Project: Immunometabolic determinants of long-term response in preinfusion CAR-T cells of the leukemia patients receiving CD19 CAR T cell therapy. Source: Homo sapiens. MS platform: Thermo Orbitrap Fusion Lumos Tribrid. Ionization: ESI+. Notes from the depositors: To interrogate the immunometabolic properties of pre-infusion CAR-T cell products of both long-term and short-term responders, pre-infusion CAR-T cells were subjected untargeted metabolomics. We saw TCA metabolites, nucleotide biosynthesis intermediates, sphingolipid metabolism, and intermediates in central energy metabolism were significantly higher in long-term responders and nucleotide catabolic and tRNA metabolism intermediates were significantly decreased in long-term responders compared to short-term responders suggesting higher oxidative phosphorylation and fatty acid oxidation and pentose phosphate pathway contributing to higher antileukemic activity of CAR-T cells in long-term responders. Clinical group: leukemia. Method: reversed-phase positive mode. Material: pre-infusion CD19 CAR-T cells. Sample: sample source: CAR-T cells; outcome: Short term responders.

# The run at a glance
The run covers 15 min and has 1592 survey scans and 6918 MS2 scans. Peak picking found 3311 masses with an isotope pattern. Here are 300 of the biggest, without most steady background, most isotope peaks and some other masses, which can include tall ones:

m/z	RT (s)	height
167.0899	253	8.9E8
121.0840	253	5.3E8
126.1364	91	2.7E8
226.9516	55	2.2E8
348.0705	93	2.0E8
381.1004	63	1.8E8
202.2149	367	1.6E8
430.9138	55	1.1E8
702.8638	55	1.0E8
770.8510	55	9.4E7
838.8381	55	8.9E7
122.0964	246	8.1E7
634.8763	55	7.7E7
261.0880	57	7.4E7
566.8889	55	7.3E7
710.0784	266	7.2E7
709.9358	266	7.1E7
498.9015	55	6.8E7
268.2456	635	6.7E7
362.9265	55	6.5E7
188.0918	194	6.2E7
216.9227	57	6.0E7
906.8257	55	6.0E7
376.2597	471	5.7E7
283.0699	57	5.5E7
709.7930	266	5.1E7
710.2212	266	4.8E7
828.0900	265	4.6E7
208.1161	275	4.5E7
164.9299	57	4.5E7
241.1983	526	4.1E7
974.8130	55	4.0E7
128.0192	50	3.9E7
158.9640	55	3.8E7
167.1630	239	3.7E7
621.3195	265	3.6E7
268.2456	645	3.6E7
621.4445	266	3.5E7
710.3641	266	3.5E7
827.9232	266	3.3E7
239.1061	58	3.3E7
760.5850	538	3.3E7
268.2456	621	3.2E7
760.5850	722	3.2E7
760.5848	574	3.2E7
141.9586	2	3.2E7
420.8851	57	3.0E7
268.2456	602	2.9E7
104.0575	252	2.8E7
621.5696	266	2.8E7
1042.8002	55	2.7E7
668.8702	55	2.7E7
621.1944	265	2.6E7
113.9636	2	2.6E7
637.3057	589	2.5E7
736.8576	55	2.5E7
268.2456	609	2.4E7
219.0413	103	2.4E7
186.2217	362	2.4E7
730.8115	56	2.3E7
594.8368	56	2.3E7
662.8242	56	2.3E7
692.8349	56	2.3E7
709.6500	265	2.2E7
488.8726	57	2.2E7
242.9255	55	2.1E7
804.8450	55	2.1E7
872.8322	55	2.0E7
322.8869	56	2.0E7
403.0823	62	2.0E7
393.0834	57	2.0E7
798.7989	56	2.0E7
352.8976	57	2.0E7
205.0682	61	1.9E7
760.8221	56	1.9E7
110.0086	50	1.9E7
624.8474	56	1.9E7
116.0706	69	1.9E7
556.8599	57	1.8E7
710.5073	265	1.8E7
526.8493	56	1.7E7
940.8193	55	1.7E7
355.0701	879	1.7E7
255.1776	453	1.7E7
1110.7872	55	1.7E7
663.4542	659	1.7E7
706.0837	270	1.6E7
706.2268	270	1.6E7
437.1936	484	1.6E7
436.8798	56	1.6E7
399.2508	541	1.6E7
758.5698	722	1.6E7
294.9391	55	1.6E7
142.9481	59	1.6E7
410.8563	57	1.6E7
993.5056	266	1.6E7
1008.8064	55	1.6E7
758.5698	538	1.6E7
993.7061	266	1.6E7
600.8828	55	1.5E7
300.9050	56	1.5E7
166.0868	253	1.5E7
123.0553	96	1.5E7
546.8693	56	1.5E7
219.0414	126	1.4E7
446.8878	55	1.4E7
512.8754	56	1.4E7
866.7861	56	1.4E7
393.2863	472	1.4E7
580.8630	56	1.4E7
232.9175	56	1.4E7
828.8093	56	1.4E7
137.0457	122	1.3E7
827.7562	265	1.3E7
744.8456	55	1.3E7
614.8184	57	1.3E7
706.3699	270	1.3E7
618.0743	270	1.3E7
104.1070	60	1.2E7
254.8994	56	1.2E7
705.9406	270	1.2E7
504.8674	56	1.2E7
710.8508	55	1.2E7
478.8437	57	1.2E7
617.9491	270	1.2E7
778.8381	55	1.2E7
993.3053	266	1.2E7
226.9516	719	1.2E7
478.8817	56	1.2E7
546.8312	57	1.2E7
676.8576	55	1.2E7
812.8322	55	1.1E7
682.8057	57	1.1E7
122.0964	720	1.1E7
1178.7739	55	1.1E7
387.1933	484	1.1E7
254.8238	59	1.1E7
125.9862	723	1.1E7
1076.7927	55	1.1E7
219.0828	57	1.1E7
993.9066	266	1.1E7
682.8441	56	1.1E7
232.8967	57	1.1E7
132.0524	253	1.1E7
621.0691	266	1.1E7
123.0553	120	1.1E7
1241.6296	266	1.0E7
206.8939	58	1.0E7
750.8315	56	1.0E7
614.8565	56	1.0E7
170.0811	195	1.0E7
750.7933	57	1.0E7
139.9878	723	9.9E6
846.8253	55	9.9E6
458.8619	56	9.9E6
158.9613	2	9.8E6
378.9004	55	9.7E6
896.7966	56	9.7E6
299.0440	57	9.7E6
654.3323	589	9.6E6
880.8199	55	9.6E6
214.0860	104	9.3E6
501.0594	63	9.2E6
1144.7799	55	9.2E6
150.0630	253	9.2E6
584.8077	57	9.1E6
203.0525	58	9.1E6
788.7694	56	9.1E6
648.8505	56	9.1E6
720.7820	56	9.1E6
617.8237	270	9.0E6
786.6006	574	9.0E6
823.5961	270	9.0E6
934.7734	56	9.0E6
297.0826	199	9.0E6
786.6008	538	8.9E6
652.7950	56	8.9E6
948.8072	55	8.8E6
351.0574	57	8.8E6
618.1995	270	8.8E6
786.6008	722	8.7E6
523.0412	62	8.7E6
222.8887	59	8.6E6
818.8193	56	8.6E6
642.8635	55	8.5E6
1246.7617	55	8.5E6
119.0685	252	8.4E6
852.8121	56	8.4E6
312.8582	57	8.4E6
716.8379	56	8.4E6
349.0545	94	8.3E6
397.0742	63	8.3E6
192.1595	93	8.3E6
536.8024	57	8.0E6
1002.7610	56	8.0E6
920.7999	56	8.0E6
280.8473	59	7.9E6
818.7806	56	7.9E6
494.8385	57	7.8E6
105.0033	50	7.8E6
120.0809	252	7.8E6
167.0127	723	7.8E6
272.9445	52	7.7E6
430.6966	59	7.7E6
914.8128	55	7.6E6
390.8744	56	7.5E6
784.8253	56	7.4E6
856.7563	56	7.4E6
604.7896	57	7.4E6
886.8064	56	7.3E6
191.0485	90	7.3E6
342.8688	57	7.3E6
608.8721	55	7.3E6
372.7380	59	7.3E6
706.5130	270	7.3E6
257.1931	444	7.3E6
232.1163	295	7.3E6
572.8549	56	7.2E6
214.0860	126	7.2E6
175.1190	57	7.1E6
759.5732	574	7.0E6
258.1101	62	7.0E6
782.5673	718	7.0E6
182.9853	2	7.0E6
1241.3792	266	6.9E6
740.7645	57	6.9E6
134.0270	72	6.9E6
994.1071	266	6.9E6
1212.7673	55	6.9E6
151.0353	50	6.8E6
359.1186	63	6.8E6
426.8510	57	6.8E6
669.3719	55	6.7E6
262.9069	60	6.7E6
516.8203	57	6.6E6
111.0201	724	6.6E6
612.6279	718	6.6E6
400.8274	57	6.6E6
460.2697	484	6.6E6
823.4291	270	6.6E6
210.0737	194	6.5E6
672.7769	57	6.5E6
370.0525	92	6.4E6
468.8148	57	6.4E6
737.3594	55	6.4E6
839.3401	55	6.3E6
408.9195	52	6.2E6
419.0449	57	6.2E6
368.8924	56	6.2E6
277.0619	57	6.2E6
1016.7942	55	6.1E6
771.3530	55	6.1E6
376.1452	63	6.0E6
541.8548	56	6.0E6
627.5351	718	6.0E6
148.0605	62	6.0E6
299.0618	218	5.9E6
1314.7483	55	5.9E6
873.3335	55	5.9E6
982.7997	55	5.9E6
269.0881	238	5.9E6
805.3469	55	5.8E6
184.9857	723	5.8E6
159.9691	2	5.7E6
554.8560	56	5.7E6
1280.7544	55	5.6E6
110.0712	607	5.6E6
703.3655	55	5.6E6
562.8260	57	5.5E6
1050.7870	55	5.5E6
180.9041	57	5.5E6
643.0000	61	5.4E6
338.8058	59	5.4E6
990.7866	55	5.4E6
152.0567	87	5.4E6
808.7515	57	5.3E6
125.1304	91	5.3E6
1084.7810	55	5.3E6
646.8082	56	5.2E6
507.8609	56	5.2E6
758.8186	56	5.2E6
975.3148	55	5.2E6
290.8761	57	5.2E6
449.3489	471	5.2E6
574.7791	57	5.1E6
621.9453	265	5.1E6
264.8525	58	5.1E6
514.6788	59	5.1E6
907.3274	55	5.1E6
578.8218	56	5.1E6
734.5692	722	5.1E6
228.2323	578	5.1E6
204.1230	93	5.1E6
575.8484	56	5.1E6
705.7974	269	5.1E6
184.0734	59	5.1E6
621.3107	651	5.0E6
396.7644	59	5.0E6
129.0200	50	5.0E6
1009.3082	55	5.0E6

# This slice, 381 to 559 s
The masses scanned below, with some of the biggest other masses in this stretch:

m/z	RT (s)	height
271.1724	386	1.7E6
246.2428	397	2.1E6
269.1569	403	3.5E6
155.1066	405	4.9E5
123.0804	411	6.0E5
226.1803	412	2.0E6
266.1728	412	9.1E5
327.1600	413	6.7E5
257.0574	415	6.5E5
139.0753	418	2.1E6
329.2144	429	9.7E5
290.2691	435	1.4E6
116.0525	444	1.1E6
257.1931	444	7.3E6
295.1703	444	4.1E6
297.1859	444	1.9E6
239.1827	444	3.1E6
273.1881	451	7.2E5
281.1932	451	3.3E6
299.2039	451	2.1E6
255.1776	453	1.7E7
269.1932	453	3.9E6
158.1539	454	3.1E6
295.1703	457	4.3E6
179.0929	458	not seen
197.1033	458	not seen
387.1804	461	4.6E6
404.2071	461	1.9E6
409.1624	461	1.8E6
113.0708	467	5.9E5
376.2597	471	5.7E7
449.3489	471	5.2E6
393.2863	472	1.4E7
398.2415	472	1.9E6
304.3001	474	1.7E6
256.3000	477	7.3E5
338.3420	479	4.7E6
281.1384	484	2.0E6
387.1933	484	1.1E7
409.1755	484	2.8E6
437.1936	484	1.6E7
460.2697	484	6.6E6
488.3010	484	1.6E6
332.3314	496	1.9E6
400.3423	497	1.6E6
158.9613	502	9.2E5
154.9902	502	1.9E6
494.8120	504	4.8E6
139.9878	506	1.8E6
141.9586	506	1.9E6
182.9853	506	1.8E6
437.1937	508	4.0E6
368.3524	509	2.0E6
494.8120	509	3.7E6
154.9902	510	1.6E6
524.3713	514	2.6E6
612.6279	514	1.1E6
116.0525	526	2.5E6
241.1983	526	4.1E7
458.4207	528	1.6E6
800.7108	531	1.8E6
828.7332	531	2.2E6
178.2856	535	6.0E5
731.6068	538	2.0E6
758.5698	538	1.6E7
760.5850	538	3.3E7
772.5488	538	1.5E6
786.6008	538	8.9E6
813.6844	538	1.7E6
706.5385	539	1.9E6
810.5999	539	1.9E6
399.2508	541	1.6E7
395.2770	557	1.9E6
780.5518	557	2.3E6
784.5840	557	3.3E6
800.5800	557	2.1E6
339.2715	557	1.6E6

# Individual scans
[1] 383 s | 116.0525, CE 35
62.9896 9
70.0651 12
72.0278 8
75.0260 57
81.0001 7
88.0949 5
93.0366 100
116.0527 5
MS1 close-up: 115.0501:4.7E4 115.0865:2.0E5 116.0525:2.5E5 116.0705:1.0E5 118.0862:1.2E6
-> Probably not a sample metabolite as such: aluminium adduct ion, AlC3H9N2O+.

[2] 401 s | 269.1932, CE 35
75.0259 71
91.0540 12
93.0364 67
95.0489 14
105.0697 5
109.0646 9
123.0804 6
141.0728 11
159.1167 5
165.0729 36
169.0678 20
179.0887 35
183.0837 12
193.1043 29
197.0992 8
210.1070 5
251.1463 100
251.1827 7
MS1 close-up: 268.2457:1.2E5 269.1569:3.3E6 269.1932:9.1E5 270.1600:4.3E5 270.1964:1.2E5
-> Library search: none. No confident formula. By mass alone: 123.0804 C8H11O+, 109.0646 C7H9O+, 95.0489 C6H7O+. The spectrum may be mixed.

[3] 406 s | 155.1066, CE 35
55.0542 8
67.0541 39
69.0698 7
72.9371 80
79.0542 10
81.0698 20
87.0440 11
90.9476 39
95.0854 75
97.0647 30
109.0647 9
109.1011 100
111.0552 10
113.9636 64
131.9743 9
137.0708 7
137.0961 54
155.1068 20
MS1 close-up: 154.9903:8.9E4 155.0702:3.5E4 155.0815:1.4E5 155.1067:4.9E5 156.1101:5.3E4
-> Likely formula C9H14O2 ([M+H]+, ion C9H15O2+).
Peaks:
  155.1068 = C9H15O2+ (precursor)
  137.0961 = C9H13O+ loss of H2O
  109.1011 = C8H13+ loss of CH2O2
  109.0647 = C7H9O+ loss of C2H6O
  97.0647 = C6H9O+ loss of C3H6O
  95.0854 = C7H11+ loss of C2H4O2
  87.0440 = C4H7O2+ loss of C5H8
  81.0698 = C6H9+ loss of C3H6O2
  79.0542 = C6H7+ loss of C3H8O2
  69.0698 = C5H9+ loss of C4H6O2
  67.0541 = C5H7+ loss of C4H8O2
  55.0542 = C4H7+

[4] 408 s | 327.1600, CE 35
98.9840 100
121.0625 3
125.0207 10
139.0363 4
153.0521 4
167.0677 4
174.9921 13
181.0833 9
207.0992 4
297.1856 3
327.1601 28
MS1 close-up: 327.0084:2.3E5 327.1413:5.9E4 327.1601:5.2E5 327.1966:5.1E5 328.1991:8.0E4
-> Tentative composition C20H23O4+. This spectrum alone may not be enough to confirm it. The spectrum may be mixed.

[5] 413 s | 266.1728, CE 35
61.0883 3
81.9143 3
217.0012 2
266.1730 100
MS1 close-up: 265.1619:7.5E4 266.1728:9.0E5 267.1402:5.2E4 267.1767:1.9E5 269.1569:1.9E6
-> The ion is C13H25NNaO3+. Another ion of the same compound would help confirm this.

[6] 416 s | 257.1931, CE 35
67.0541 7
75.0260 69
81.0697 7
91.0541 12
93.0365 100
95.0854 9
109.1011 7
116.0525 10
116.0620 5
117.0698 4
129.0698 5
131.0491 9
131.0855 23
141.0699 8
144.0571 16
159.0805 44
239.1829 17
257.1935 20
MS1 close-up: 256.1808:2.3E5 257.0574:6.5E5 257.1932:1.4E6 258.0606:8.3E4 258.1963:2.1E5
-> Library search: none. No confident formula. Neutral losses: H2O to 239.1829. By mass alone: 109.1011 C8H13+, 95.0854 C7H11+, 81.0697 C6H9+, 67.0541 C5H7+.

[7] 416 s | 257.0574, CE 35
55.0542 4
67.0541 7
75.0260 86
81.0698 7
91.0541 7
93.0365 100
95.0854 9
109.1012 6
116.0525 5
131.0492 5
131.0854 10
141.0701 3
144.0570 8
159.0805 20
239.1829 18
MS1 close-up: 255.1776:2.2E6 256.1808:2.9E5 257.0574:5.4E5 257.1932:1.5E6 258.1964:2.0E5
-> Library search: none. No confident formula. By mass alone: 131.0854 C10H11+, 109.1012 C8H13+, 95.0854 C7H11+, 91.0541 C7H7+, 81.0698 C6H9+, 67.0541 C5H7+. The spectrum may be mixed.

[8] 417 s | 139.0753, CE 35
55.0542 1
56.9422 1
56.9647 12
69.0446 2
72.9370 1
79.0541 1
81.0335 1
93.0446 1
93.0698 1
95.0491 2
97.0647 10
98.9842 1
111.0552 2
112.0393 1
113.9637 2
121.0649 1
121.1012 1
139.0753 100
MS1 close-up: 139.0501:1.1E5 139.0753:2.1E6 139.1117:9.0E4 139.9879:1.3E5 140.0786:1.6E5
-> Tentative composition C8H11O2+.

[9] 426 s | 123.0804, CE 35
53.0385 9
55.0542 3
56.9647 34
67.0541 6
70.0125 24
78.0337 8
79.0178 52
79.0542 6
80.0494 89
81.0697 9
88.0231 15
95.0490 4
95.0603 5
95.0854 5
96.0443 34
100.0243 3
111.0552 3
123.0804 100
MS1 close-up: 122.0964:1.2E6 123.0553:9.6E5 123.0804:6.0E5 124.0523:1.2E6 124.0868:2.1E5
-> Likely formula C8H10O ([M+H]+, ion C8H11O+). The spectrum may be mixed.

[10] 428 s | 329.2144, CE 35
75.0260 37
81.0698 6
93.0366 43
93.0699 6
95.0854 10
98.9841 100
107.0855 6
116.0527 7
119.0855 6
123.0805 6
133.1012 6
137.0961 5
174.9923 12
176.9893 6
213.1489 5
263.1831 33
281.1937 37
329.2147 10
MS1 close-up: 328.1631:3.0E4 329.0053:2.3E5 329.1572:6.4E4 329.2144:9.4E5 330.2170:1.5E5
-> Tentative composition C18H33O3S+. This spectrum alone may not be enough to confirm it.
Peaks:
  329.2147 = C18H33O3S+ (precursor)
  281.1937 = C17H29OS+ loss of CH4O2
  263.1831 = C17H27S+
  213.1489 = C12H21O3+
  137.0961 = C9H13O+
  133.1012 = C10H13+
  123.0805 = C8H11O+
  119.0855 = C9H11+
  107.0855 = C8H11+
  95.0854 = C7H11+
  93.0699 = C7H9+
  93.0366 = C3H9OS+
  81.0698 = C6H9+
  75.0260 = C3H7S+

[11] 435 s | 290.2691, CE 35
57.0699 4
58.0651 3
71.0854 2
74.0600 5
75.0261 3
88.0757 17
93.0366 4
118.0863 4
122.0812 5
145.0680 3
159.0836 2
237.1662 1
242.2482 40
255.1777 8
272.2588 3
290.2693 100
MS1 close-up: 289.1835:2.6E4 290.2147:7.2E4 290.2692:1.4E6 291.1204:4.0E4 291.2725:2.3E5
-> Tentative composition C16H36NO3+.
Peaks:
  290.2693 = C16H36NO3+ (precursor)
  272.2588 = C16H34NO2+ loss of H2O
  242.2482 = C15H32NO+ loss of CH4O2
  122.0812 = C4H12NO3+
  118.0863 = C5H12NO2+
  88.0757 = C4H10NO+
  74.0600 = C3H8NO+
  71.0854 = C5H11+
  58.0651 = C3H8N+
  57.0699 = C4H9+

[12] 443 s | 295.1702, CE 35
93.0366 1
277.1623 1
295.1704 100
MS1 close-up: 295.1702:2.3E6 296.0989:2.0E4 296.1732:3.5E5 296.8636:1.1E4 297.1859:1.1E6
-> Likely siloxane background ion. A better scan would help confirm this.

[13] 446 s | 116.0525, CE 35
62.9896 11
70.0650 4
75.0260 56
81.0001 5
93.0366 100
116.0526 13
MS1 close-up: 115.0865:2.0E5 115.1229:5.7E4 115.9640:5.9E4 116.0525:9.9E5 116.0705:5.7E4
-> Probably not a sample metabolite as such: aluminium adduct ion, AlC3H9N2O+.

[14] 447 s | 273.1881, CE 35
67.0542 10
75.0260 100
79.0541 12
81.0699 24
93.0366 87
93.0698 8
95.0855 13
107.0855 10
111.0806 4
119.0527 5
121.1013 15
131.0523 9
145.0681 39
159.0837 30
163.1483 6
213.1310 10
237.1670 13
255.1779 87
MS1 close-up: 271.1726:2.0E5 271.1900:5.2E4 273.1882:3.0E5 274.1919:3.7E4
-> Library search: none. Ranked ion formulas (unconfirmed): C15H29O2S+ 0.88. If C15H29O2S+: peaks explained: 255.1779 C15H27OS+, 237.1670 C15H25S+, 213.1310 C12H21OS+, 163.1483 C12H19+, 159.0837 C8H15OS+, 145.0681 C7H13OS+, 131.0523 C6H11OS+, 121.1013 C9H13+, 119.0527 C5H11OS+, 111.0806 C7H11O+, 107.0855 C8H11+, 95.0855 C7H11+, 93.0698 C7H9+, 93.0366 C3H9OS+, 81.0699 C6H9+, 79.0541 C6H7+, 75.0260 C3H7S+, 67.0542 C5H7+. Neutral losses: H2O to 255.1779, 2 H2O to 237.1670.

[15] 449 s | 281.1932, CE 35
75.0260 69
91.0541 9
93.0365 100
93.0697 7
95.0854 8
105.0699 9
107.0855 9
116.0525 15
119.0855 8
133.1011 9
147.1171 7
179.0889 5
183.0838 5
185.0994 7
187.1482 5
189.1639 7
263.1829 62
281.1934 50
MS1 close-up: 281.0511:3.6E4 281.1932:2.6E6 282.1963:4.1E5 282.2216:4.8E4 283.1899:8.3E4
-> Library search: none. Ranked ion formulas (unconfirmed): C17H29OS+ 0.60. If C17H29OS+: assigned ions: 263.1829 C17H27S+, 189.1639 C14H21+, 187.1482 C14H19+, 185.0994 C10H17OS+, 183.0838 C10H15OS+, 179.0889 C11H15S+, 147.1171 C11H15+, 133.1011 C10H13+, 119.0855 C9H11+, 107.0855 C8H11+, 105.0699 C8H9+, 95.0854 C7H11+, 93.0697 C7H9+, 93.0365 C3H9OS+, 91.0541 C7H7+, 75.0260 C3H7S+. Neutral losses: H2O to 263.1829.

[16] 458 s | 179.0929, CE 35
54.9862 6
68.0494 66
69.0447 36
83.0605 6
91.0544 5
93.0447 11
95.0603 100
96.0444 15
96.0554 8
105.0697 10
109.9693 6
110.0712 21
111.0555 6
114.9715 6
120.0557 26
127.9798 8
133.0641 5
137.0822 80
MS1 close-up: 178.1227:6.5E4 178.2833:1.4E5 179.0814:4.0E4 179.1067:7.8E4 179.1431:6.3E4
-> Likely formula C8H10N4O ([M+H]+, ion C8H11N4O+).
Peaks:
  137.0822 = C6H9N4+ loss of C2H2O
  120.0557 = C6H6N3+ loss of C2H5NO
  111.0555 = C5H7N2O+ loss of C3H4N2
  110.0712 = C5H8N3+ loss of C3H3NO
  96.0554 = C4H6N3+ loss of C4H5NO
  96.0444 = C5H6NO+ loss of C3H5N3
  95.0603 = C5H7N2+ loss of C3H4N2O
  93.0447 = C5H5N2+ loss of C3H6N2O
  83.0605 = C4H7N2+ loss of C4H4N2O
  69.0447 = C3H5N2+
  68.0494 = C4H6N+

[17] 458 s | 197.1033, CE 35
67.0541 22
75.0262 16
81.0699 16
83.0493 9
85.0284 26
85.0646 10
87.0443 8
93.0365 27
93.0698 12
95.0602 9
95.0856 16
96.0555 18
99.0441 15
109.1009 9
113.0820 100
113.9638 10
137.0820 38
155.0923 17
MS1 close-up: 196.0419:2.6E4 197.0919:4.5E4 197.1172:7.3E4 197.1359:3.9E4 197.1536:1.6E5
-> Likely formula C8H12N4O2 ([M+H]+, ion C8H13N4O2+).
Peaks:
  155.0923 = C6H11N4O+ loss of C2H2O
  137.0820 = C6H9N4+ loss of C2H4O2
  113.0820 = C4H9N4+ loss of C4H4O2
  99.0441 = C5H7O2+ loss of C3H6N4
  96.0555 = C4H6N3+
  95.0602 = C5H7N2+
  87.0443 = C4H7O2+
  85.0646 = C5H9O+
  85.0284 = C4H5O2+
  83.0493 = C5H7O+
  81.0699 = C6H9+
  67.0541 = C5H7+

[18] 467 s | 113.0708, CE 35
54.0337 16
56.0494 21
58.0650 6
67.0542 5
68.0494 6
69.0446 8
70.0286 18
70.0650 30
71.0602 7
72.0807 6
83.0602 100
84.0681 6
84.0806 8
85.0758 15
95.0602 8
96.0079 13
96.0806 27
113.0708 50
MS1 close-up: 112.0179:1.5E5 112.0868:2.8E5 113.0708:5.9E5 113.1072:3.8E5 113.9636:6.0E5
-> Likely formula C5H8N2O ([M+H]+, ion C5H9N2O+). The spectrum may be mixed.
Peaks:
  113.0708 = C5H9N2O+ (precursor)
  95.0602 = C5H7N2+ loss of H2O
  85.0758 = C4H9N2+ loss of CO
  83.0602 = C4H7N2+ loss of CH2O
  71.0602 = C3H7N2+ loss of C2H2O
  70.0650 = C4H8N+ loss of HNCO
  70.0286 = C3H4NO+ loss of C2H5N
  69.0446 = C3H5N2+ loss of C2H4O
  68.0494 = C4H6N+ loss of CH3NO
  58.0650 = C3H8N+ loss of C2HNO
  56.0494 = C3H6N+ loss of C2H3NO
  54.0337 = C3H4N+ loss of C2H5NO

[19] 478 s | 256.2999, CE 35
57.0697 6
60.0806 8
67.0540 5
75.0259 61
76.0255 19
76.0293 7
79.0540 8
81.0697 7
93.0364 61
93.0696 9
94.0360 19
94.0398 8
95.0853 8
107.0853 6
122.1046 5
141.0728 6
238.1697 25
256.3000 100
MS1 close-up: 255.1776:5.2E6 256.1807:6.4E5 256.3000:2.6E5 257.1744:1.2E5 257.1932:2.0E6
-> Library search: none. No confident formula. By mass alone: 60.0806 C3H10N+, 57.0697 C4H9+. The spectrum may be mixed.

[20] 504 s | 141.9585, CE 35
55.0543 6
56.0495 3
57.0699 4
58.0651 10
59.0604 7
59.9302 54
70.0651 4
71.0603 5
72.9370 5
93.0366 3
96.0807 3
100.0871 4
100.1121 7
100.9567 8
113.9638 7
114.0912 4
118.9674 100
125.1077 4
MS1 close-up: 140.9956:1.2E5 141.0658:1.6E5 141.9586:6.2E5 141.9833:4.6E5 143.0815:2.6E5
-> Likely inorganic or metal-containing ion.

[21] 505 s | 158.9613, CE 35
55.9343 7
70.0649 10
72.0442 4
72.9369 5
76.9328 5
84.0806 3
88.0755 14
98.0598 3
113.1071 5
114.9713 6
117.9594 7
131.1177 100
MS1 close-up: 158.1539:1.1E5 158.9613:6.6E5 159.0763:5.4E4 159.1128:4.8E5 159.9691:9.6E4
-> Likely salt cluster ion. A better scan would help confirm this.

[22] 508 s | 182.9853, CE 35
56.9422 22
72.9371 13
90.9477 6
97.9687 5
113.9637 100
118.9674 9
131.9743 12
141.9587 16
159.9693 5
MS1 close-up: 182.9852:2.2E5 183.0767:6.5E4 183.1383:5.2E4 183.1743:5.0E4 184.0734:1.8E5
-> Likely inorganic or metal-containing ion.

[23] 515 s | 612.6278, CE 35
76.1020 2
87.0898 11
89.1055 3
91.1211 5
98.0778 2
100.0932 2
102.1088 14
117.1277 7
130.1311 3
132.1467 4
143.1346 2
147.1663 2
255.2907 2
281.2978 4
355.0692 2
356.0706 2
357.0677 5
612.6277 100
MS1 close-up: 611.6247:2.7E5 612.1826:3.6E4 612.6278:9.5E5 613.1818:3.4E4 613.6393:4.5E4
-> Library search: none. No confident formula. By mass alone: 117.1277 C7H17O+.

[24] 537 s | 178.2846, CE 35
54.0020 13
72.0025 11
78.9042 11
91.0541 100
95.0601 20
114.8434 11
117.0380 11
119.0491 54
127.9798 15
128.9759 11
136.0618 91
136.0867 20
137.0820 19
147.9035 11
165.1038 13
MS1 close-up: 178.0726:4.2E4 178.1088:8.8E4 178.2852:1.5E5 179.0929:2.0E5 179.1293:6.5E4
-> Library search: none. No confident formula. The spectrum may be mixed.

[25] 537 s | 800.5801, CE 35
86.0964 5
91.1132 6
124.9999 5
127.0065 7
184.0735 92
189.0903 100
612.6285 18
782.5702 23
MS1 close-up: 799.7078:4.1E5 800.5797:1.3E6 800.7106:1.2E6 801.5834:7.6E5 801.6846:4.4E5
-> Likely formula C44H82NO9P ([M+H]+, ion C44H83NO9P+). Class: Glycerophospholipids. The spectrum may be mixed.
Peaks:
  782.5702 = C44H81NO8P+ loss of H2O
  189.0903 = C12H13O2+
  184.0735 = C5H15NO4P+
  124.9999 = C2H6O4P+
  86.0964 = C5H12N+

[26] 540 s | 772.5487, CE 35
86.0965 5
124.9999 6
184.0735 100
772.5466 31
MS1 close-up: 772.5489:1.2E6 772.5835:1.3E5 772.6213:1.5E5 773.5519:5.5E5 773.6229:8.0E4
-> Probably PC 34:3;O, C42H78NO9P, as [M+H]+.
Peaks:
  772.5466 = C42H79NO9P+ (precursor)
  184.0735 = C5H15NO4P+
  124.9999 = C2H6O4P+
  86.0965 = C5H12N+

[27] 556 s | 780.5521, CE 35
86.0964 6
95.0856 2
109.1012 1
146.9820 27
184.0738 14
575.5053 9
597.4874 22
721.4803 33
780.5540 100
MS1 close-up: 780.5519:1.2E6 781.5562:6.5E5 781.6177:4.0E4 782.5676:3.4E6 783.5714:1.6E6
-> The ion is C42H80NNaO8P+. Class: Glycerophospholipids.
Peaks:
  780.5540 = C42H80NNaO8P+ (precursor)
  597.4874 = C39H65O4+
  146.9820 = C2H5NaO4P+
  109.1012 = C8H13+
  95.0856 = C7H11+
  86.0964 = C5H12N+

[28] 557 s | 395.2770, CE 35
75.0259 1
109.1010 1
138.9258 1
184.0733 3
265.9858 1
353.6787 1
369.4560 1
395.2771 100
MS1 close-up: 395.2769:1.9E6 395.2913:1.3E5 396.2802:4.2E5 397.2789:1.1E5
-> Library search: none. Ranked ion formulas (unconfirmed): C21H40NaO5+ 0.14. By mass alone: 109.1010 C8H13+.

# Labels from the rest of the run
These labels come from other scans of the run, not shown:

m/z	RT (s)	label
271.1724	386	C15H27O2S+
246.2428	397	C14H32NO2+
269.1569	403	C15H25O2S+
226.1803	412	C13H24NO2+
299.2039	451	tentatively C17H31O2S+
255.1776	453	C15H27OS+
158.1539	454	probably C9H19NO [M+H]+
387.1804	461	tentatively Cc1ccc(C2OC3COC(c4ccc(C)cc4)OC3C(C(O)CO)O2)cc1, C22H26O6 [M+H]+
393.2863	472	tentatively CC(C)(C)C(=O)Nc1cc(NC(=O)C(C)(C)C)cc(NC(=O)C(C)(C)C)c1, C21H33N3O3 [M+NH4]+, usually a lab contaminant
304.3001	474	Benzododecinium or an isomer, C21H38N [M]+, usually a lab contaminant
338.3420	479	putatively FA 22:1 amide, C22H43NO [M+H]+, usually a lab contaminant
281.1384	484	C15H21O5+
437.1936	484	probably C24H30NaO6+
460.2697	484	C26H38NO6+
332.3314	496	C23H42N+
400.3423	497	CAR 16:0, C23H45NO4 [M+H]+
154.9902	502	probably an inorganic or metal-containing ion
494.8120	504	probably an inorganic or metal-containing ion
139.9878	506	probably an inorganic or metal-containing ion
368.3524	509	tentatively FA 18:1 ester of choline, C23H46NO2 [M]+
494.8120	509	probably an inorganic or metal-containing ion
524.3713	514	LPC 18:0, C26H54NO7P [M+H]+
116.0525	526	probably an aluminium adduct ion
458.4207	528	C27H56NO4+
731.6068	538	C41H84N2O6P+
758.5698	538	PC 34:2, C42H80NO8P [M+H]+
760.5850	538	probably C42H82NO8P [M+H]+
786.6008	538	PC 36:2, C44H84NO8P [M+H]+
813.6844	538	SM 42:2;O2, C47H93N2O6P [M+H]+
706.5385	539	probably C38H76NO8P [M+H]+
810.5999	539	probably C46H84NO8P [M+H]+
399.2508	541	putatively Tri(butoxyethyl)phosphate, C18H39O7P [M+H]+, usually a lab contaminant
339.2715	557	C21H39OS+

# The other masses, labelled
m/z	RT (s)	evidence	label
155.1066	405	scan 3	probably C9H14O2 [M+H]+
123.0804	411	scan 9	probably C8H10O [M+H]+ (the spectrum may be mixed)
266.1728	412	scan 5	probably C13H25NNaO3+
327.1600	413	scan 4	tentatively C20H23O4+ (the spectrum may be mixed)
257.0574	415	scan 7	no label
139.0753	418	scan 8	tentatively C8H11O2+
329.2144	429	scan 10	tentatively C18H33O3S+
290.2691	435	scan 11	tentatively C16H36NO3+
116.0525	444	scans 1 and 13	probably an aluminium adduct ion
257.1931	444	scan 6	no label
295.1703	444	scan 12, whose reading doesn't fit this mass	no label
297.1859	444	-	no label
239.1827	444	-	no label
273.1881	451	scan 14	no label
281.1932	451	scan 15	no label
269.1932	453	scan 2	no label
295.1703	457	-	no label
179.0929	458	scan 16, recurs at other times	probably C8H10N4O [M+H]+ (not in the survey scan, so doubtful) (perhaps background, or a peak's tail)
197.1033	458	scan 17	probably C8H12N4O2 [M+H]+ (not in the survey scan, so doubtful)
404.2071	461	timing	probably [M+NH4]+ of the molecule that gives 387.1804 (C22H26O6)
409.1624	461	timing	probably [M+Na]+ of the molecule that gives 387.1804 (C22H26O6)
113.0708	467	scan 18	probably C5H8N2O [M+H]+ (the spectrum may be mixed)
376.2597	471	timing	probably [M+H]+ of the molecule that gives 393.2863 (C21H33N3O3), usually a lab contaminant
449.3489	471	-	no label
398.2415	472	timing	probably [M+Na]+ of the molecule that gives 393.2863 (C21H33N3O3), usually a lab contaminant
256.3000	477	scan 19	no label
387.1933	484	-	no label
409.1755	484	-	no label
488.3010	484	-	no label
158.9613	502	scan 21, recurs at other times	probably a salt cluster ion (perhaps background, or a peak's tail)
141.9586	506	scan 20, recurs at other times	probably an inorganic or metal-containing ion (perhaps background, or a peak's tail)
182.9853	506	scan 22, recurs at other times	probably an inorganic or metal-containing ion (perhaps background, or a peak's tail)
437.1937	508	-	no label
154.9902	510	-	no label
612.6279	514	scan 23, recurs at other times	no label (perhaps background, or a peak's tail)
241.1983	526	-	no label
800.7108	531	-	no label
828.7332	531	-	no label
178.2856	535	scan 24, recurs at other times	no label (perhaps background, or a peak's tail)
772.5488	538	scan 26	likely PC 34:3;O, C42H78NO9P [M+H]+
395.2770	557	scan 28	no label
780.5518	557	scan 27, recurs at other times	C42H80NNaO8P+ (perhaps background, or a peak's tail)
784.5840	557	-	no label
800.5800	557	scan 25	probably C44H82NO9P [M+H]+ (the spectrum may be mixed)

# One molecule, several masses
- At 461 s, 3 masses probably come from one molecule, tentatively Cc1ccc(C2OC3COC(c4ccc(C)cc4)OC3C(C(O)CO)O2)cc1 (C22H26O6): 387.1804 [M+H]+, 409.1624 [M+Na]+ and 404.2071 [M+NH4]+.
- At 472 s, 3 masses probably come from one molecule, tentatively CC(C)(C)C(=O)Nc1cc(NC(=O)C(C)(C)C)cc(NC(=O)C(C)(C)C)c1 (C21H33N3O3), usually a lab contaminant: 393.2863 [M+NH4]+, 376.2597 [M+H]+ and 398.2415 [M+Na]+.